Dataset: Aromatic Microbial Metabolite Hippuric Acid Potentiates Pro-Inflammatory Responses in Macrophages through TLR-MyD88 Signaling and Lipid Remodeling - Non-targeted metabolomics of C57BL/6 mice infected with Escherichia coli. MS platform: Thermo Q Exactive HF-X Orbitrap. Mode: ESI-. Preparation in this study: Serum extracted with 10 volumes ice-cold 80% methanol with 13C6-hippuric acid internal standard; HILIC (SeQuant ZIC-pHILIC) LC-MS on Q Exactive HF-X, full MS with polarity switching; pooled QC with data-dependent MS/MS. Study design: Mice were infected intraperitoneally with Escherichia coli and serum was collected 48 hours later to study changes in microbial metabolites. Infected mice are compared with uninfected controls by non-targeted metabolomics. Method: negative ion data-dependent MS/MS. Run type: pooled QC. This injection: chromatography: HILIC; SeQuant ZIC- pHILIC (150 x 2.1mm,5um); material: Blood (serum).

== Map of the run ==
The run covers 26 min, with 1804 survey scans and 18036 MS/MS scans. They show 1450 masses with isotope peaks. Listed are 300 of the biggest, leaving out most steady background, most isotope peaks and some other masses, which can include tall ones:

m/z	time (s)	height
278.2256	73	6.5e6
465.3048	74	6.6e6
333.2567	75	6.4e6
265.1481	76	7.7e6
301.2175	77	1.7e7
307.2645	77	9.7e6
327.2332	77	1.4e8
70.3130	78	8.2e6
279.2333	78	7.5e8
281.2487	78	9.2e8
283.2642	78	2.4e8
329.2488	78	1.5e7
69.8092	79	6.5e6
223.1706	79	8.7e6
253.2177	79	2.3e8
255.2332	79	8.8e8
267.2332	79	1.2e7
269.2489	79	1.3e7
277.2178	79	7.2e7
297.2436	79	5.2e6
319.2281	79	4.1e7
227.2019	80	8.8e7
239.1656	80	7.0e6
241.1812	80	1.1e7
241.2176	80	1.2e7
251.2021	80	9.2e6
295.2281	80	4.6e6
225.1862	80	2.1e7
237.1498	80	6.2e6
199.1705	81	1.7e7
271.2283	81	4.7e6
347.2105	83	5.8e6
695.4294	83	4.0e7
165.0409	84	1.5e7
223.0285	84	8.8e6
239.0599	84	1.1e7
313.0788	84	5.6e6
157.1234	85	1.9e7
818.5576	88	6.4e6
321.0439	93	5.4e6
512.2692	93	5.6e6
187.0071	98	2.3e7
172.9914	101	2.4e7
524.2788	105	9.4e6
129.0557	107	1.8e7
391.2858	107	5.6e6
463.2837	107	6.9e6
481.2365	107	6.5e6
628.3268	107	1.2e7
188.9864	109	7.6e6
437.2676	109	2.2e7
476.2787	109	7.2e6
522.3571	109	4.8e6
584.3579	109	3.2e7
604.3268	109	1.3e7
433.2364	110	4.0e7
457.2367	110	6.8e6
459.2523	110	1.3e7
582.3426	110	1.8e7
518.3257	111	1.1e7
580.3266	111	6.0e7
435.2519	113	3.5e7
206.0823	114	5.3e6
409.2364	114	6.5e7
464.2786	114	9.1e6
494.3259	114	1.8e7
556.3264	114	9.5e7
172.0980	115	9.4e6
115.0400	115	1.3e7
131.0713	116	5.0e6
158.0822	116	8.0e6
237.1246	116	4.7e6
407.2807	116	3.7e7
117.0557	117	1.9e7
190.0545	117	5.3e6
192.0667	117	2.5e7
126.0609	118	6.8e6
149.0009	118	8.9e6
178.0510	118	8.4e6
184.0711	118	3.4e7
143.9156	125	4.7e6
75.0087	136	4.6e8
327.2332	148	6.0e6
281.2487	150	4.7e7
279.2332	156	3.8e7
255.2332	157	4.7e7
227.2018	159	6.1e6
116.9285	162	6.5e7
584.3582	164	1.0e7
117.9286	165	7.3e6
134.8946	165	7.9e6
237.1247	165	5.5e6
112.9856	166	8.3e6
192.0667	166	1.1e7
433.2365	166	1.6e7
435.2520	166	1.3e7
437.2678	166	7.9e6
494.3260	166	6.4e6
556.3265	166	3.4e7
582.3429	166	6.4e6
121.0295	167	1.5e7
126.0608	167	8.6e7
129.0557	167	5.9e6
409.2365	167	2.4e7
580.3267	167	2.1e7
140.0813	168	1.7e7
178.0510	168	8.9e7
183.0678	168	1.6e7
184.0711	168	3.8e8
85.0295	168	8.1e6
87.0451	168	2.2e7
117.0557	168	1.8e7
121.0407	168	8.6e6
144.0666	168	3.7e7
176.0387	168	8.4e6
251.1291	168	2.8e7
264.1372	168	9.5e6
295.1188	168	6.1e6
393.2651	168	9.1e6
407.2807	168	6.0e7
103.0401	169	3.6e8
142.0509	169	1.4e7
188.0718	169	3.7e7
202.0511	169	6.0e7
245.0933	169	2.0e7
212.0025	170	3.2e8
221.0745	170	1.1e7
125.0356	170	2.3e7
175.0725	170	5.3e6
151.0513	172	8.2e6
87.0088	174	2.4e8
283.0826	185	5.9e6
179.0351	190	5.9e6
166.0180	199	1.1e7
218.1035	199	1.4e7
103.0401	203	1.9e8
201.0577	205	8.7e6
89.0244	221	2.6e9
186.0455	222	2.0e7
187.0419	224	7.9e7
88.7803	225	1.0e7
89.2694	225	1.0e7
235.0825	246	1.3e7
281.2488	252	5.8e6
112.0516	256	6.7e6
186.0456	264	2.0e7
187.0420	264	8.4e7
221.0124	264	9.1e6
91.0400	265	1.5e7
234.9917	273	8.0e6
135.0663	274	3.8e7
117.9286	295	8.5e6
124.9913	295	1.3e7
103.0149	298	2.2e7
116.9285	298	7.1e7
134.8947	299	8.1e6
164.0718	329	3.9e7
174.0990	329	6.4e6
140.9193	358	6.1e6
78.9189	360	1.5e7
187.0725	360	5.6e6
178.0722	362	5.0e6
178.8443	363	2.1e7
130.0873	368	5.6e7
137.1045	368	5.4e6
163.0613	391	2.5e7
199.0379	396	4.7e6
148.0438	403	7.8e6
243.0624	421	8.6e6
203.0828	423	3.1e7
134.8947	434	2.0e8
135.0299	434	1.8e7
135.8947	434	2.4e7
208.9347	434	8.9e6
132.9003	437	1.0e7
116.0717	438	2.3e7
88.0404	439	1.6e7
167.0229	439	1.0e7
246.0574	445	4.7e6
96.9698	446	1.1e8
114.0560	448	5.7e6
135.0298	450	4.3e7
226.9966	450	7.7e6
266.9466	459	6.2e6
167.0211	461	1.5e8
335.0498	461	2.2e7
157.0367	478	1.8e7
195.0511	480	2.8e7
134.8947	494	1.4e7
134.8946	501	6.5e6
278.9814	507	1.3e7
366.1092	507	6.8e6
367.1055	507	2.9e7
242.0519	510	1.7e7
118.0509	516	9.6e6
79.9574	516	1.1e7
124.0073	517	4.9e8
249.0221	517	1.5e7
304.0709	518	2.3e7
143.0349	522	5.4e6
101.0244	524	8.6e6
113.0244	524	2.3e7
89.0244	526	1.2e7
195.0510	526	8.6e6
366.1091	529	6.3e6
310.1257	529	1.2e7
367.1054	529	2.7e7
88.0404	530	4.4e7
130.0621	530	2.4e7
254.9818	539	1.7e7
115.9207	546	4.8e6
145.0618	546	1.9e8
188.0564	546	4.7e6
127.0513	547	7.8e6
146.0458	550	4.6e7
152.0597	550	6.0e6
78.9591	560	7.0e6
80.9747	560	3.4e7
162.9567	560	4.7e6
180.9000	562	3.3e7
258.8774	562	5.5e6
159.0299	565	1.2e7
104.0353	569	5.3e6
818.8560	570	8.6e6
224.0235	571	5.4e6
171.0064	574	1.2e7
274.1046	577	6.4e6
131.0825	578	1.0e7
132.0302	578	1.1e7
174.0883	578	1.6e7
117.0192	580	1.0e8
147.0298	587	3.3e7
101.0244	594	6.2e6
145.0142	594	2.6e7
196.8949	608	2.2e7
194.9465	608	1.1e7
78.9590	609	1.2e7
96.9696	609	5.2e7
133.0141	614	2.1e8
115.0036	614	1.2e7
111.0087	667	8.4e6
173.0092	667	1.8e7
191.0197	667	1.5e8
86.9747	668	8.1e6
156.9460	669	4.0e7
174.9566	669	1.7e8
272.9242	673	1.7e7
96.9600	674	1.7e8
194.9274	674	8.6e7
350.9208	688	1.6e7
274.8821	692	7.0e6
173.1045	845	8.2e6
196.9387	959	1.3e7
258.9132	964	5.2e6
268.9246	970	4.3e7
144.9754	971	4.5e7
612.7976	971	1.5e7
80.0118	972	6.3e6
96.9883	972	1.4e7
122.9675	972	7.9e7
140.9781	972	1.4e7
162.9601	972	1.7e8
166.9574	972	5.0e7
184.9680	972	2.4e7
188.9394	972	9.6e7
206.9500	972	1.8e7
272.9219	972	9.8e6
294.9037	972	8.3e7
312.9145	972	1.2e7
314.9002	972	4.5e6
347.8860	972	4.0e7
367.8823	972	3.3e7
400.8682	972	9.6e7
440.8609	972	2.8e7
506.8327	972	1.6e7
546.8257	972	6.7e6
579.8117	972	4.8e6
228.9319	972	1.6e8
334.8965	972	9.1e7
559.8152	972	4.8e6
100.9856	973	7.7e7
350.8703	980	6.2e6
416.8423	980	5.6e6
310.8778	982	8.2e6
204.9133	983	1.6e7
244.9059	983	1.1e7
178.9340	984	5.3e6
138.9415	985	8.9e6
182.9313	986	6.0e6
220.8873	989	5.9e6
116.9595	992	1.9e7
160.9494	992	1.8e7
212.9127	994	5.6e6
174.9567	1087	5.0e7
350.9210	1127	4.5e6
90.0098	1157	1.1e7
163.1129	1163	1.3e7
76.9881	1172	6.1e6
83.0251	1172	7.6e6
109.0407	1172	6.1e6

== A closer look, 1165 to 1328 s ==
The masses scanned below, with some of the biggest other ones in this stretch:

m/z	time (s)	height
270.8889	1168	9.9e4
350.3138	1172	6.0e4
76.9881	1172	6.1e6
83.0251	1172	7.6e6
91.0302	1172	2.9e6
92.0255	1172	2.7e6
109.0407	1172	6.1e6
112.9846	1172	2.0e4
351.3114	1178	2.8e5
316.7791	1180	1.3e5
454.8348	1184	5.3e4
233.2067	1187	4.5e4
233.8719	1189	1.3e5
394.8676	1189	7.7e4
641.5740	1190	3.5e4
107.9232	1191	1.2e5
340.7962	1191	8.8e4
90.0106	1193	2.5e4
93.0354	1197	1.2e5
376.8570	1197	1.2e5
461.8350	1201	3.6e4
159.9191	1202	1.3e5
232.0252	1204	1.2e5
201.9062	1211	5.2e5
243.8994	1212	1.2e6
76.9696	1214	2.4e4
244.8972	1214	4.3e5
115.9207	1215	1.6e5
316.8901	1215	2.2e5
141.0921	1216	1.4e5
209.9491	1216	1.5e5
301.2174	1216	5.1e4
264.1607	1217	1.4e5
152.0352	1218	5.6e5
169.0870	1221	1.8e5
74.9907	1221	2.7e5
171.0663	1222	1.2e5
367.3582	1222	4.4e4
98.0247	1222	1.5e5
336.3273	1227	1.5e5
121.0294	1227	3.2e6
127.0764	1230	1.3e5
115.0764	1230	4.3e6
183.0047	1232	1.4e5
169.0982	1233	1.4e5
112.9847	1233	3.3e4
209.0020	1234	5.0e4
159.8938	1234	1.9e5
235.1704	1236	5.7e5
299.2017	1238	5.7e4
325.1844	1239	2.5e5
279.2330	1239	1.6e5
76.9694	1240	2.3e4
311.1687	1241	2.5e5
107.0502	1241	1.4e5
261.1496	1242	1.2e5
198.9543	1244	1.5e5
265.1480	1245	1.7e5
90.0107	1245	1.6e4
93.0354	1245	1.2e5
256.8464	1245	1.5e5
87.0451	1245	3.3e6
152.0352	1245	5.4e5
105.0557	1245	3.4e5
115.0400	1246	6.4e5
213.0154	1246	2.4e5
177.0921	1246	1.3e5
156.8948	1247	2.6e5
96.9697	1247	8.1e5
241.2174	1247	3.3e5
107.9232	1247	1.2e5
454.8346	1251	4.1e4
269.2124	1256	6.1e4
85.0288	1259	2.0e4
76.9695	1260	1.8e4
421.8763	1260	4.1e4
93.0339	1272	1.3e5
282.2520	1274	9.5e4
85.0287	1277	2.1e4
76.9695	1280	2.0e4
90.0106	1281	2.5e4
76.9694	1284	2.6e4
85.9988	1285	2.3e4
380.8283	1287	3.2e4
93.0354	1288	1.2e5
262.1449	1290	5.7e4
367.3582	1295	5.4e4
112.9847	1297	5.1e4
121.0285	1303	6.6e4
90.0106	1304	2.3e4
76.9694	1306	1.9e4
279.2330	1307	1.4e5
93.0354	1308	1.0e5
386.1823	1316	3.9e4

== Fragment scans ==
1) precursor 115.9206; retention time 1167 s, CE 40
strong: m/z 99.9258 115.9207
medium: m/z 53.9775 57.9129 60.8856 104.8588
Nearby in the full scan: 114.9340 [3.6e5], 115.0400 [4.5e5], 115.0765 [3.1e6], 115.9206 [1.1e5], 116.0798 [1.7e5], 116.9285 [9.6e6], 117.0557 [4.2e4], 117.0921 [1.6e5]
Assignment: Likely inorganic or metal-containing ion. Estimated probability 0.65. The spectrum may be mixed.

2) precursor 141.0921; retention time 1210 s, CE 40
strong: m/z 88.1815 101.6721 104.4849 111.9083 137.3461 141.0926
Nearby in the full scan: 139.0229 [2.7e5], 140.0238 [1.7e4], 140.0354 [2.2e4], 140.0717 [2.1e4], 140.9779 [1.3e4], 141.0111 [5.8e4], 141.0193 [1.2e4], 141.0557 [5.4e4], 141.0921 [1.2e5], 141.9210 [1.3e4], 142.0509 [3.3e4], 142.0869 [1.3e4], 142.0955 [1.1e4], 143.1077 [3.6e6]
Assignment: Ion formula C8H13O2-; adduct and structure open. Possibly formed in the source. Much of the strong signal is not assigned to this ion. The spectrum may be mixed.

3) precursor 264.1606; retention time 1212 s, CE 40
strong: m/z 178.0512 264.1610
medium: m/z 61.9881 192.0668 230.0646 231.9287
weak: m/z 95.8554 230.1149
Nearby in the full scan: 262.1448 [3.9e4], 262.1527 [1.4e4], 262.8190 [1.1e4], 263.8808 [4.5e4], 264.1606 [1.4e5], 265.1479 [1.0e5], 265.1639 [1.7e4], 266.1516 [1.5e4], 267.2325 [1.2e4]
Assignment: Ion formula C15H22NO3-; adduct and structure open. Estimated probability 0.99.
Peak formulas, by exact mass:
264.1610 = precursor
192.0668 = C10H10NO3- (loss of C5H12)
178.0512 = C9H8NO3- (loss of C6H14)

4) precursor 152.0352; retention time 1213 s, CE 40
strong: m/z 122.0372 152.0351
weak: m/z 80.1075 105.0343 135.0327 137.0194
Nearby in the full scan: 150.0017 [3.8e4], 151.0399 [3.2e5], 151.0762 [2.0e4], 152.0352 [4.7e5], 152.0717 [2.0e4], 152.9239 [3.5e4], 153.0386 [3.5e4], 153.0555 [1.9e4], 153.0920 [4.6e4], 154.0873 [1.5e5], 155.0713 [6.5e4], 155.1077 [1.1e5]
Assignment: Ion C7H6NO3-, likely [M-H]- of C7H7NO3; structure open.

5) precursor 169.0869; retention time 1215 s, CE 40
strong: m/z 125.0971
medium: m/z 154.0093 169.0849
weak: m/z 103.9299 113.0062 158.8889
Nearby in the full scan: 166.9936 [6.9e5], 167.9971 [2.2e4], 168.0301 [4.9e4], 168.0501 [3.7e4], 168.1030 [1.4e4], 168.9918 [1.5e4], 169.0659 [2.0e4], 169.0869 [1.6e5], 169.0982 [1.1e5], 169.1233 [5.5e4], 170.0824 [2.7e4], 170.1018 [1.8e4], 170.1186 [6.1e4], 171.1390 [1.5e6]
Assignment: Ion C9H13O3-, likely [M-H]- of C9H14O3; structure open. Estimated probability 0.92.
Peak formulas, by exact mass:
125.0971 = C8H13O- (loss of CO2)

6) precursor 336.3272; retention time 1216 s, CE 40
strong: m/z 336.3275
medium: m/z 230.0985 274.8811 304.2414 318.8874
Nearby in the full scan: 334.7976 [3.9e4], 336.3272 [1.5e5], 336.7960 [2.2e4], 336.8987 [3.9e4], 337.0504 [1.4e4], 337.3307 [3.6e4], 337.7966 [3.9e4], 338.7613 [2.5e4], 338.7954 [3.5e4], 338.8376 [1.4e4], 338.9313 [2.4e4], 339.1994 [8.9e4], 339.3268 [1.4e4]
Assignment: Ion formula probably C22H42NO-.

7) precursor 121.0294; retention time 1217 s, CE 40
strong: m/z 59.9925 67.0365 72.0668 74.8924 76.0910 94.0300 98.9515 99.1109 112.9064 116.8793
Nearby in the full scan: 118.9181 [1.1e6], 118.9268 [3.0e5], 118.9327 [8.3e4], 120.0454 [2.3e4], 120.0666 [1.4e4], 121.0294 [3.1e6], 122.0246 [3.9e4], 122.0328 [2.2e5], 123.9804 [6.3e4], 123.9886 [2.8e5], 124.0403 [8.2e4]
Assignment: Ion formula C7H5O2-; adduct and structure open. Possibly formed in the source. Much of the strong signal is not assigned to this ion.

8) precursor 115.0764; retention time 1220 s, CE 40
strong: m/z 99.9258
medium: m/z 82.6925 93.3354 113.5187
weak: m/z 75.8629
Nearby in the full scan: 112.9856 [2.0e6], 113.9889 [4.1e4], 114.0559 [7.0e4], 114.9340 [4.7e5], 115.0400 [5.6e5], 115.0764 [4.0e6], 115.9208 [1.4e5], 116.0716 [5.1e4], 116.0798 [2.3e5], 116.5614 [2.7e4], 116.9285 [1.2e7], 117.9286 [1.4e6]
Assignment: Ion formula probably C6H11O2-. This scan alone may not settle the call. Much of the strong signal is not assigned to this ion.

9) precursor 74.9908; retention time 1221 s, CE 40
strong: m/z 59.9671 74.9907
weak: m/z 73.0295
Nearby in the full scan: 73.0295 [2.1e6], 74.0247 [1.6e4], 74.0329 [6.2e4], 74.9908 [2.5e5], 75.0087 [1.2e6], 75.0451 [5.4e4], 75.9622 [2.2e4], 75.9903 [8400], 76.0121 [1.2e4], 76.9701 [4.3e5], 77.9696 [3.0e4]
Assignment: Ion C2H3OS-, likely [M-H]- of C2H4OS; structure open. Estimated probability 0.88. The spectrum may be mixed.
Structure candidates for C2H4OS [M-H]-, most likely first:
Thioacetic acid, CC(=O)S, p=49%
none of these, p=51%

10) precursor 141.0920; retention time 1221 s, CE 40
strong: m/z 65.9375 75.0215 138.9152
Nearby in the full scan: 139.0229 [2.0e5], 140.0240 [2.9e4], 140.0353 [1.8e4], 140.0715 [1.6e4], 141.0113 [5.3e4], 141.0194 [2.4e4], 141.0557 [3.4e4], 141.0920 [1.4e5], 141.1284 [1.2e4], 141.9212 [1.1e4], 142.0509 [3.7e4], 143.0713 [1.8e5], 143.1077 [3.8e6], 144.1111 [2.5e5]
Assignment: Ion formula probably C8H13O2-. Much of the strong signal is not assigned to this ion.

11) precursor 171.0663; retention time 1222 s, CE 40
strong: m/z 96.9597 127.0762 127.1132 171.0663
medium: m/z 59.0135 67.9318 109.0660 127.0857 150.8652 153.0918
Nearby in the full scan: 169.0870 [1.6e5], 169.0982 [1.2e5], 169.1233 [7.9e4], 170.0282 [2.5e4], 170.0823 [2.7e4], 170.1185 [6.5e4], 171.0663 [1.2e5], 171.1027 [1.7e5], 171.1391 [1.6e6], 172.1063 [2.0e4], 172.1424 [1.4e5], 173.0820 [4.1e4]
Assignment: Ion formula C8H11O4-; adduct and structure open. The spectrum may be mixed.

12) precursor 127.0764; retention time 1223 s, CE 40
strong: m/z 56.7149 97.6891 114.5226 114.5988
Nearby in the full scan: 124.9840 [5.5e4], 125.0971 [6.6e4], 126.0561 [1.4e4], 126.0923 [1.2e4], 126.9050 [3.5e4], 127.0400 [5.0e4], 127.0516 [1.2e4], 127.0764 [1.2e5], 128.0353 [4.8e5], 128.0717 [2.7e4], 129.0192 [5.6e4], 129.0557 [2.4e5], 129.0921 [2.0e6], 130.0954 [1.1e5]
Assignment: Ion formula probably C7H11O2-. Possibly formed in the source.

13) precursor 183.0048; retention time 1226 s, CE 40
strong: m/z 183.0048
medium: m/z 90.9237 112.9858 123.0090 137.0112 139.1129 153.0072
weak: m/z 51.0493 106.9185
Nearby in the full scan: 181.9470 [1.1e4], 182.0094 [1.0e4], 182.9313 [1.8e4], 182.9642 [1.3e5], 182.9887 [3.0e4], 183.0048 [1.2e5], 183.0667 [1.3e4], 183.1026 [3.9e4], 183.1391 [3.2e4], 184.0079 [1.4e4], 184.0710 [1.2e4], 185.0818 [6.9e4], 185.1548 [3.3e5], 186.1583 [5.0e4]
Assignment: Ion formula C6H3N2O5-; adduct and structure open. The spectrum may be mixed.

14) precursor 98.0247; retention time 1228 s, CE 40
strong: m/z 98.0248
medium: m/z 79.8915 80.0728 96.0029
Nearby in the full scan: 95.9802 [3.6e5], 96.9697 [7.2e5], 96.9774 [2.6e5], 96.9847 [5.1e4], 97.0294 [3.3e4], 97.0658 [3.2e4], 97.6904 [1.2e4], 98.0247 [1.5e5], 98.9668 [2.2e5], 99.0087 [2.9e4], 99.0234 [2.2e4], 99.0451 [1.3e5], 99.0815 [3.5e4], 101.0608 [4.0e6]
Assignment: Ion formula probably C4H4NO2-.

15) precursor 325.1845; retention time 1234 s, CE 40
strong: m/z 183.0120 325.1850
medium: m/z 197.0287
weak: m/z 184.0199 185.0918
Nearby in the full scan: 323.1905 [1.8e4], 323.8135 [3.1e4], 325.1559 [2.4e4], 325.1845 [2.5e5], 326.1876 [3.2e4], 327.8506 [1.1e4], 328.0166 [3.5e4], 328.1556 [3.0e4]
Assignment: Ion C18H29O3S-, likely [M-H]- of C18H30O3S; structure open. Estimated probability 0.99.
Peak formulas, by exact mass:
325.1850 = precursor
197.0287 = C9H9O3S- (loss of C9H20)
184.0199 = C8H8O3S-•
183.0120 = C8H7O3S- (loss of C10H22)
Structure candidates for C18H30O3S [M-H]-, most likely first:
4-dodecan-3-ylbenzenesulfonic acid, CCCCCCCCCC(CC)c1ccc(S(=O)(=O)O)cc1, p=9%
4-dodecan-6-ylbenzenesulfonic acid, CCCCCCC(CCCCC)c1ccc(S(=O)(=O)O)cc1, p=9%
4-dodecan-2-ylbenzenesulfonic acid, CCCCCCCCCCC(C)c1ccc(S(=O)(=O)O)cc1, p=6%
Dodecylbenzenesulfonic acid, CCCCCCCCCCCCc1ccc(S(=O)(=O)O)cc1, p=5%
none of these, p=71%

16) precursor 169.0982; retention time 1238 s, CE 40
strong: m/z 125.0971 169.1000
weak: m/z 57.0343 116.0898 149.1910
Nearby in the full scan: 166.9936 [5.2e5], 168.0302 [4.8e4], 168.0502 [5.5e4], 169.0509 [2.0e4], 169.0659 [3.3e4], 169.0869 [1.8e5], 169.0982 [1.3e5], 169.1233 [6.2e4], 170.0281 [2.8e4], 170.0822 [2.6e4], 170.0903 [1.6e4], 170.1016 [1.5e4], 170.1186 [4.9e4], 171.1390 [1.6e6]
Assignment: Ion formula probably C8H13N2O2-. The spectrum may be mixed.

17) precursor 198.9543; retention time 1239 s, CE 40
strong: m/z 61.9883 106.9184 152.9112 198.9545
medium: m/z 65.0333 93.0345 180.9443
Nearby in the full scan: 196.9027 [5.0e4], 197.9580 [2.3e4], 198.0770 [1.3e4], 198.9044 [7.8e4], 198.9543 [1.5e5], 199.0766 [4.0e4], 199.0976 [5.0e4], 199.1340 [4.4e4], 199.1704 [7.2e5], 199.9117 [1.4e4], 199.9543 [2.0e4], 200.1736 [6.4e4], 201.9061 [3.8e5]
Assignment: Neutral losses: C2H6O to 152.9112. No formula scored well. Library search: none. The spectrum may be mixed.

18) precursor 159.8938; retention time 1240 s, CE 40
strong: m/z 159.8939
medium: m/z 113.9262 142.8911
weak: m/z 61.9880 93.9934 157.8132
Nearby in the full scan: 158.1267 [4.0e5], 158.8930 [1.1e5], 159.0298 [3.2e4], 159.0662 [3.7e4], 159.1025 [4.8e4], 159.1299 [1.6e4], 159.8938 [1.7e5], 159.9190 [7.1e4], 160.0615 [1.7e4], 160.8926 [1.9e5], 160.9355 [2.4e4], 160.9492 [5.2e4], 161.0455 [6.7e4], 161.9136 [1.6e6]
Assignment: Likely inorganic or metal-containing ion. Estimated probability 0.80.

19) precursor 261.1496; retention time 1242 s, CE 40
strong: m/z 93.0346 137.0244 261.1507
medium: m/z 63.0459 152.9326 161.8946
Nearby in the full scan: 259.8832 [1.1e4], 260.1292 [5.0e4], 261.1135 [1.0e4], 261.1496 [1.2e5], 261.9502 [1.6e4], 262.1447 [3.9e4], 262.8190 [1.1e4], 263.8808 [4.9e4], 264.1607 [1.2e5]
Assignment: Likely Homosalate, CC1CC(OC(=O)c2ccccc2O)CC(C)(C)C1 (C16H22O3, [M-H]-). Estimated probability 0.81. Likely class: Benzene and substituted derivatives.
Peak formulas, by exact mass:
261.1507 = precursor
137.0244 = C7H5O3- from *OC(=O)c1ccccc1O
93.0346 = C6H5O- from *c1ccccc1O
63.0459 = C2H7O2- (loss of C14H14O)
Structure candidates for C16H22O3 [M-H]-, most likely first:
Homosalate, CC1CC(OC(=O)c2ccccc2O)CC(C)(C)C1, p=81%
none of these, p=19%

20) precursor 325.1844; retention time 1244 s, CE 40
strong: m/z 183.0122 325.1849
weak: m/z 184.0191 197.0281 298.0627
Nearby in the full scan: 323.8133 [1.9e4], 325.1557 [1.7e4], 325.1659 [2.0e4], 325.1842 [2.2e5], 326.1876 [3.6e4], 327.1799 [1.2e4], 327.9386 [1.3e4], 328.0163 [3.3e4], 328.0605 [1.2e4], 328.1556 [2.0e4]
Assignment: Ion C18H29O3S-, likely [M-H]- of C18H30O3S; structure open. Estimated probability 0.99. Likely class: Benzene and substituted derivatives.
Peak formulas, by exact mass:
325.1849 = precursor
197.0281 = C9H9O3S- (loss of C9H20)
184.0191 = C8H8O3S-•
183.0122 = C8H7O3S- (loss of C10H22)
Structure candidates for C18H30O3S [M-H]-, most likely first:
4-dodecan-3-ylbenzenesulfonic acid, CCCCCCCCCC(CC)c1ccc(S(=O)(=O)O)cc1, p=9%
4-dodecan-6-ylbenzenesulfonic acid, CCCCCCC(CCCCC)c1ccc(S(=O)(=O)O)cc1, p=9%
4-dodecan-2-ylbenzenesulfonic acid, CCCCCCCCCCC(C)c1ccc(S(=O)(=O)O)cc1, p=6%
Dodecylbenzenesulfonic acid, CCCCCCCCCCCCc1ccc(S(=O)(=O)O)cc1, p=5%
none of these, p=71%

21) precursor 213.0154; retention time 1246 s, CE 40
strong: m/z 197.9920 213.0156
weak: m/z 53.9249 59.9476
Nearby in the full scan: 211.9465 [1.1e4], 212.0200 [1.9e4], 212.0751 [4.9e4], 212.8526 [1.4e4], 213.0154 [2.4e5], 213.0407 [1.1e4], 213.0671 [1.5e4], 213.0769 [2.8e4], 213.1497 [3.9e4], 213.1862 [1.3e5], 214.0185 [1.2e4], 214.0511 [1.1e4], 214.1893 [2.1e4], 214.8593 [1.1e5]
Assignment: Ion C7H5N2O6-, likely [M-H]- of C7H6N2O6; structure open. Estimated probability 0.92.
Structure candidates for C7H6N2O6 [M-H]-, most likely first:
COc1cc([N+](=O)[O-])c(O)cc1[N+](=O)[O-] (in silico), p=7%
2-Methoxy-4,6-dinitrophenol, COc1cc([N+](=O)[O-])cc([N+](=O)[O-])c1O, p=7%
3,5-dinitroguaiacol, COc1c(O)cc([N+](=O)[O-])cc1[N+](=O)[O-], p=4%
none of these, p=82%

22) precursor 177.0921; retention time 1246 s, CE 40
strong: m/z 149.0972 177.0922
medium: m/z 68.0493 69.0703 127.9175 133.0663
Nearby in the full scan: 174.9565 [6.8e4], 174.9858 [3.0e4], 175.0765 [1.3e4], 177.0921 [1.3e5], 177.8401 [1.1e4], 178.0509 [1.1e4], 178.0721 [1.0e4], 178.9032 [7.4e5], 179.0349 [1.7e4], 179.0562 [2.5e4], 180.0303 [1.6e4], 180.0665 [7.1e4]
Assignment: Ion C11H13O2-, likely [M-H]- of C11H14O2; structure open. Estimated probability 0.92.
Peak formulas, by exact mass:
177.0922 = precursor
149.0972 = C10H13O- (loss of CO)
133.0663 = C9H9O- (loss of C2H4O)
69.0703 = C5H9- (loss of C6H4O2)

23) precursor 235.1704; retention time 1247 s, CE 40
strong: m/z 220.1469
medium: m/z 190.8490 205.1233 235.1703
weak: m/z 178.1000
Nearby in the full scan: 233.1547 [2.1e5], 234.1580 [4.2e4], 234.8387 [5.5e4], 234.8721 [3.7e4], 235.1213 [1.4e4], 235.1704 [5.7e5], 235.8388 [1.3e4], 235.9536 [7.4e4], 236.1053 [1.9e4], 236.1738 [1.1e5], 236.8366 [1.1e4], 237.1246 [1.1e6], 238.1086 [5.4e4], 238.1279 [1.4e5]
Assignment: Ion C15H23O2-, likely [M-H]- of C15H24O2; structure open. Estimated probability 1.00. Likely class: Phenols.
Peak formulas, by exact mass:
235.1703 = precursor
220.1469 = C14H20O2-•
205.1233 = C13H17O2- (loss of C2H6)
Structure candidates for C15H24O2 [M-H]-, most likely first:
2,6-di-tert-butyl-4-methoxyphenol, COc1cc(C(C)(C)C)c(O)c(C(C)(C)C)c1, p=31%
2,5-Di-tert-butyl-4-methoxyphenol, COc1cc(C(C)(C)C)c(O)cc1C(C)(C)C, p=16%
none of these, p=53%

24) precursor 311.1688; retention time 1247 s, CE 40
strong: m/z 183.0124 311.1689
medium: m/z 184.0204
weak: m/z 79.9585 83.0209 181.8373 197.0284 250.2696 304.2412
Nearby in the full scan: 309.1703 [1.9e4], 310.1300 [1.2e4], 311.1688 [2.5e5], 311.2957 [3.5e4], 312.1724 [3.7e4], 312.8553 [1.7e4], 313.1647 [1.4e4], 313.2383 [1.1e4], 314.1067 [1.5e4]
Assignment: Ion formula C17H27O3S-; adduct and structure open. Estimated probability 1.00.
Peak formulas, by exact mass:
311.1689 = precursor
197.0284 = C9H9O3S- (loss of C8H18)
184.0204 = C8H8O3S-•
183.0124 = C8H7O3S- (loss of C9H20)

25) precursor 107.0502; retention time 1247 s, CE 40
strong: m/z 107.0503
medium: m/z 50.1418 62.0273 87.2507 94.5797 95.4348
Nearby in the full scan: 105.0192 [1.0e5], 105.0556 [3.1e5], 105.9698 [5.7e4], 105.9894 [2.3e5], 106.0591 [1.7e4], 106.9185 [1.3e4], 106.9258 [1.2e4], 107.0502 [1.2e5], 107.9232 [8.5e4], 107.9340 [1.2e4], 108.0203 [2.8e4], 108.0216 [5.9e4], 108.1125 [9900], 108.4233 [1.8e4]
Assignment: Ion formula probably C7H7O-. Possibly formed in the source.

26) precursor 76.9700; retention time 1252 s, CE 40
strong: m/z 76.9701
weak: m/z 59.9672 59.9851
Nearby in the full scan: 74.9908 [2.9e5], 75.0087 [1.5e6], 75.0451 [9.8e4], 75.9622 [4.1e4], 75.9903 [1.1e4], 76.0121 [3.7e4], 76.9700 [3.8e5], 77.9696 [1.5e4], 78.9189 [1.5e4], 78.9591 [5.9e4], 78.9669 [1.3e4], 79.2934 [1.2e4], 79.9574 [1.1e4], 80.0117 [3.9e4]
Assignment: Likely inorganic or metal-containing ion. This scan alone may not settle the call. Estimated probability 0.78.

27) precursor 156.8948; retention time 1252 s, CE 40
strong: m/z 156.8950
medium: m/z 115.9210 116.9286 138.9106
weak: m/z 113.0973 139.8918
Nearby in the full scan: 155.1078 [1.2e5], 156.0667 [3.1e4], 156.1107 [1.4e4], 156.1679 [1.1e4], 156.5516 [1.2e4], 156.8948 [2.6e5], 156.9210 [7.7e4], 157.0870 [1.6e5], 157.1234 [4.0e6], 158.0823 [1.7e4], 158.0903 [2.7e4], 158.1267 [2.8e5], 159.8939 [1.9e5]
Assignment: Likely inorganic or metal-containing ion. Estimated probability 0.80. The spectrum may be mixed.

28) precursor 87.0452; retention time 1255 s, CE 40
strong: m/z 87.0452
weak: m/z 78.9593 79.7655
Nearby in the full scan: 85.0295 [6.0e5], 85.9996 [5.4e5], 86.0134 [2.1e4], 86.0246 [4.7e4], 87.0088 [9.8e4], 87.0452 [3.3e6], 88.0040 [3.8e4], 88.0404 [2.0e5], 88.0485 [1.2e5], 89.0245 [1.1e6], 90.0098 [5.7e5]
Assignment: Ion formula probably C4H7O2-. Another ion of the same compound would help confirm this.

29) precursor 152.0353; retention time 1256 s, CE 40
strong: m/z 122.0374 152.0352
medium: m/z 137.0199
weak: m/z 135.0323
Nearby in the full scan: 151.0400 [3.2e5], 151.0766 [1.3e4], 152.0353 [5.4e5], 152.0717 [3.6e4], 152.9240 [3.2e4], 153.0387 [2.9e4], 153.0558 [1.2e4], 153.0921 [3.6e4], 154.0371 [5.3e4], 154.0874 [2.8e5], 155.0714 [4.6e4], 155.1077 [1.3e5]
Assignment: Ion C7H6NO3-, likely [M-H]- of C7H7NO3; structure open.

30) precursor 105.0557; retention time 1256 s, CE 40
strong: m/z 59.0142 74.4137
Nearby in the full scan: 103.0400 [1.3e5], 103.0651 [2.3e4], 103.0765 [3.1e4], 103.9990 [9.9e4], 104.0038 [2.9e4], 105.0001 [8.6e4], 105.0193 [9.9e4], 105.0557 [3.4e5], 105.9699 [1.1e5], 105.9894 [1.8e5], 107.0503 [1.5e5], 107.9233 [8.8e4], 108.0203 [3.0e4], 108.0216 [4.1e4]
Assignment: Ion formula C4H9O3-; adduct and structure open. This scan alone may not settle the call. Much of the strong signal is not assigned to this ion.

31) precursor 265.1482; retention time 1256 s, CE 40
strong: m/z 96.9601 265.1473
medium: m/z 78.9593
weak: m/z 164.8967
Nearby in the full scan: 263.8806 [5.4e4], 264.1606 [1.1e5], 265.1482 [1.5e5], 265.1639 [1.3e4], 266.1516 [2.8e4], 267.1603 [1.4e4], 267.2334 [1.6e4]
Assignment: Ion C12H25O4S-, likely [M-H]- of C12H26O4S; structure open. Estimated probability 0.71. Likely class: Organic sulfuric acids and derivatives.
Peak formulas, by exact mass:
265.1473 = precursor
96.9601 = HO4S- (loss of C12H24)

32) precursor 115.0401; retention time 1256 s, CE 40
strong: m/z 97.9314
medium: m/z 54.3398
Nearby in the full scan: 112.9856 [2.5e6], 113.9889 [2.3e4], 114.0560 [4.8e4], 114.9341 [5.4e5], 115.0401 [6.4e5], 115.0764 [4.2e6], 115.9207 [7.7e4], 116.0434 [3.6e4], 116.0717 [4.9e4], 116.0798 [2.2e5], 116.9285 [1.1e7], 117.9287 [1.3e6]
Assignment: Ion formula probably C5H7O3-. This scan alone may not settle the call. The spectrum may be mixed.

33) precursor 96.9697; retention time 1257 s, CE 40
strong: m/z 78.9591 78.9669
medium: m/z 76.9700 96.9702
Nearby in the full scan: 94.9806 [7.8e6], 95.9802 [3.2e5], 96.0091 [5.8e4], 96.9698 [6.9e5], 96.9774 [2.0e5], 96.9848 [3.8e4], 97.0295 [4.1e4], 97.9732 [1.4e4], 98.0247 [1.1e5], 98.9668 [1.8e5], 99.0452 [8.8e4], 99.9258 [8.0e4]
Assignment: Likely inorganic or metal-containing ion. Estimated probability 0.80.

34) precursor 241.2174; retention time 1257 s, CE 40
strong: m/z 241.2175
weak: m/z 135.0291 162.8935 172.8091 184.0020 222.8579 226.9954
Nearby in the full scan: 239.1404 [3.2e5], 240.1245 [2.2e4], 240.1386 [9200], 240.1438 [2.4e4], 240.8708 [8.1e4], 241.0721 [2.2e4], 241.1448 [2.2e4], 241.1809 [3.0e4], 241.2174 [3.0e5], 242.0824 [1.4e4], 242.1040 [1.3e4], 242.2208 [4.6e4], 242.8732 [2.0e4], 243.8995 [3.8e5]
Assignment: Ion C15H29O2-, likely [M-H]- of C15H30O2; structure open.

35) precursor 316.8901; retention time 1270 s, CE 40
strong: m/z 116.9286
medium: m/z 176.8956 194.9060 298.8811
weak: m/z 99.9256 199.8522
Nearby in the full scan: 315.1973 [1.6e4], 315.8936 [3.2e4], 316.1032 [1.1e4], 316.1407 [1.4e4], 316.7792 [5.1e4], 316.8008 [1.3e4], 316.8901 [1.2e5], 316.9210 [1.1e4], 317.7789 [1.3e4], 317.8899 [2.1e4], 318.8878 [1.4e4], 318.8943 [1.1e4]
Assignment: Likely inorganic or metal-containing ion. Estimated probability 0.80.

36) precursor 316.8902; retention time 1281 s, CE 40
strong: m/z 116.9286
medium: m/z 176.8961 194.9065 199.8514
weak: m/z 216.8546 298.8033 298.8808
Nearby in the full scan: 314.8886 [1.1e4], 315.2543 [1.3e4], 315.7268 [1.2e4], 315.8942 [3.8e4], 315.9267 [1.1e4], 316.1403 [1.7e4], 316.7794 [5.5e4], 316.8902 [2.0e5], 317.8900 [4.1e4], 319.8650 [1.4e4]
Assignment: Likely inorganic or metal-containing ion. Estimated probability 0.80.

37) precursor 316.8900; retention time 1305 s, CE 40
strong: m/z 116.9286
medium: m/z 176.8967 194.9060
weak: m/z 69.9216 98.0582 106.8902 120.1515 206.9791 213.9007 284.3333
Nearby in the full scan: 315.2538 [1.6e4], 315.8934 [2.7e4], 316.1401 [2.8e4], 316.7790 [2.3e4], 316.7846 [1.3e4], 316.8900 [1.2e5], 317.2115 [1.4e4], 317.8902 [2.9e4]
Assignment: Likely inorganic or metal-containing ion. This scan alone may not settle the call. Estimated probability 0.78.

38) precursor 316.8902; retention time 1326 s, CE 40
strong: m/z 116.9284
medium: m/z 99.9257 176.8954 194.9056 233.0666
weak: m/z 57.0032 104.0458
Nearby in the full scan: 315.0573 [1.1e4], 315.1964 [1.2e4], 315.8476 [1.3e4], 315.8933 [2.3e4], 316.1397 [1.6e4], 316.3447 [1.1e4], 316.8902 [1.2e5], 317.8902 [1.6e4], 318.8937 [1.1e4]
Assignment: Likely inorganic or metal-containing ion. Estimated probability 0.80.

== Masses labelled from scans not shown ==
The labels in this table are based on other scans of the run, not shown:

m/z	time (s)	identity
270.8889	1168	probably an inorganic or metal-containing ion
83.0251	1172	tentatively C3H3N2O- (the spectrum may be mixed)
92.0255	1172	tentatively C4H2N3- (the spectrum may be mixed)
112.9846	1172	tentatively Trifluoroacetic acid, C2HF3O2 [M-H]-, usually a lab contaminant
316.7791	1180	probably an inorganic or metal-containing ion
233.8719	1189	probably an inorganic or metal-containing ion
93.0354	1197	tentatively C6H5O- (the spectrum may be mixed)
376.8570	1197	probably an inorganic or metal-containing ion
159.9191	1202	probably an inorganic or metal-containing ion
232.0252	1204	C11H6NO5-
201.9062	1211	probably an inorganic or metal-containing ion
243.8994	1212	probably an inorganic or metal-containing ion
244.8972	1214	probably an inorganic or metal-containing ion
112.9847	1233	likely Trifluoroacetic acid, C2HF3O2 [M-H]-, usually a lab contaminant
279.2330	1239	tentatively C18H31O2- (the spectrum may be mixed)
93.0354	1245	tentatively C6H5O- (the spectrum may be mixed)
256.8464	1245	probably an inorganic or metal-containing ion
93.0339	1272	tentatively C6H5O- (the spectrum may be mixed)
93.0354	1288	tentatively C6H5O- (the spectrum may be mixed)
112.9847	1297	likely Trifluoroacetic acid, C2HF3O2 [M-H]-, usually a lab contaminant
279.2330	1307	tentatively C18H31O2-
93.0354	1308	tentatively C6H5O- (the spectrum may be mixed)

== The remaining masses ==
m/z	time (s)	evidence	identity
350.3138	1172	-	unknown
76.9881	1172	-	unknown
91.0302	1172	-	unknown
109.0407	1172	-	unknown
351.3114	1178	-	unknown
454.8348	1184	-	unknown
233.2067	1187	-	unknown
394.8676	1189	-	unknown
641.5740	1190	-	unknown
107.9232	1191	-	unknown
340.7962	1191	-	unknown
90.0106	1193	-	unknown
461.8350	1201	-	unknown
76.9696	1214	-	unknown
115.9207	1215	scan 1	probably an inorganic or metal-containing ion
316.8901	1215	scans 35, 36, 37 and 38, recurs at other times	probably an inorganic or metal-containing ion (perhaps background, or a peak's tail)
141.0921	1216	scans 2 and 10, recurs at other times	probably C8H13O2- (the spectrum may be mixed) (perhaps background, or a peak's tail)
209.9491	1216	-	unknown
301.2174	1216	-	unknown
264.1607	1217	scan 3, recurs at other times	C15H22NO3- (perhaps background, or a peak's tail)
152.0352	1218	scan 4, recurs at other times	probably C7H7NO3 [M-H]- (perhaps background, or a peak's tail)
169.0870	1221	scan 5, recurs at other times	probably C9H14O3 [M-H]- (perhaps background, or a peak's tail)
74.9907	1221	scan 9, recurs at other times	probably C2H4OS [M-H]- (the spectrum may be mixed) (perhaps background, or a peak's tail)
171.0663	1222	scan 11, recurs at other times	probably C8H11O4- (the spectrum may be mixed) (perhaps background, or a peak's tail)
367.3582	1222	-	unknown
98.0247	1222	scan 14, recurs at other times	tentatively C4H4NO2- (perhaps background, or a peak's tail)
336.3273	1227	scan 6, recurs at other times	tentatively C22H42NO- (perhaps background, or a peak's tail)
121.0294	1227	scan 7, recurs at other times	probably C7H5O2- (the spectrum may be mixed) (perhaps background, or a peak's tail)
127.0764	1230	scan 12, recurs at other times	tentatively C7H11O2- (perhaps background, or a peak's tail)
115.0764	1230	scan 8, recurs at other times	tentatively C6H11O2- (the spectrum may be mixed) (perhaps background, or a peak's tail)
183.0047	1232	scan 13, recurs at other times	probably C6H3N2O5- (the spectrum may be mixed) (perhaps background, or a peak's tail)
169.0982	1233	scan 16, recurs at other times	tentatively C8H13N2O2- (the spectrum may be mixed) (perhaps background, or a peak's tail)
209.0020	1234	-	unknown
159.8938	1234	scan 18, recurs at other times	probably an inorganic or metal-containing ion (perhaps background, or a peak's tail)
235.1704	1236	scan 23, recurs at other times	probably C15H24O2 [M-H]- (perhaps background, or a peak's tail)
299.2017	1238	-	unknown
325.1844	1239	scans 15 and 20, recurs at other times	probably C18H30O3S [M-H]- (perhaps background, or a peak's tail)
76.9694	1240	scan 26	probably an inorganic or metal-containing ion
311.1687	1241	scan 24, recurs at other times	C17H27O3S- (perhaps background, or a peak's tail)
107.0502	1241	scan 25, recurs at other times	tentatively C7H7O- (perhaps background, or a peak's tail)
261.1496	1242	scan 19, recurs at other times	likely Homosalate, C16H22O3 [M-H]-, usually a lab contaminant (perhaps background, or a peak's tail)
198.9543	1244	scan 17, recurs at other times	unknown (perhaps background, or a peak's tail)
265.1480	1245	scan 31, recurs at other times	probably C12H26O4S [M-H]- (perhaps background, or a peak's tail)
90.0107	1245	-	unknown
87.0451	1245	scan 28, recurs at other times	tentatively C4H7O2- (perhaps background, or a peak's tail)
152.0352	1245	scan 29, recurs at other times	probably C7H7NO3 [M-H]- (perhaps background, or a peak's tail)
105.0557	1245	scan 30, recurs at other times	probably C4H9O3- (the spectrum may be mixed) (perhaps background, or a peak's tail)
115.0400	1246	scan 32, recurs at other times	tentatively C5H7O3- (the spectrum may be mixed) (perhaps background, or a peak's tail)
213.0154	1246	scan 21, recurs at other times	probably C7H6N2O6 [M-H]- (perhaps background, or a peak's tail)
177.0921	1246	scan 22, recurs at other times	probably C11H14O2 [M-H]- (perhaps background, or a peak's tail)
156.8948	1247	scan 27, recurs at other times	probably an inorganic or metal-containing ion (perhaps background, or a peak's tail)
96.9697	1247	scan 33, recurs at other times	probably an inorganic or metal-containing ion (perhaps background, or a peak's tail)
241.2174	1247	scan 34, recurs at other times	probably C15H30O2 [M-H]- (perhaps background, or a peak's tail)
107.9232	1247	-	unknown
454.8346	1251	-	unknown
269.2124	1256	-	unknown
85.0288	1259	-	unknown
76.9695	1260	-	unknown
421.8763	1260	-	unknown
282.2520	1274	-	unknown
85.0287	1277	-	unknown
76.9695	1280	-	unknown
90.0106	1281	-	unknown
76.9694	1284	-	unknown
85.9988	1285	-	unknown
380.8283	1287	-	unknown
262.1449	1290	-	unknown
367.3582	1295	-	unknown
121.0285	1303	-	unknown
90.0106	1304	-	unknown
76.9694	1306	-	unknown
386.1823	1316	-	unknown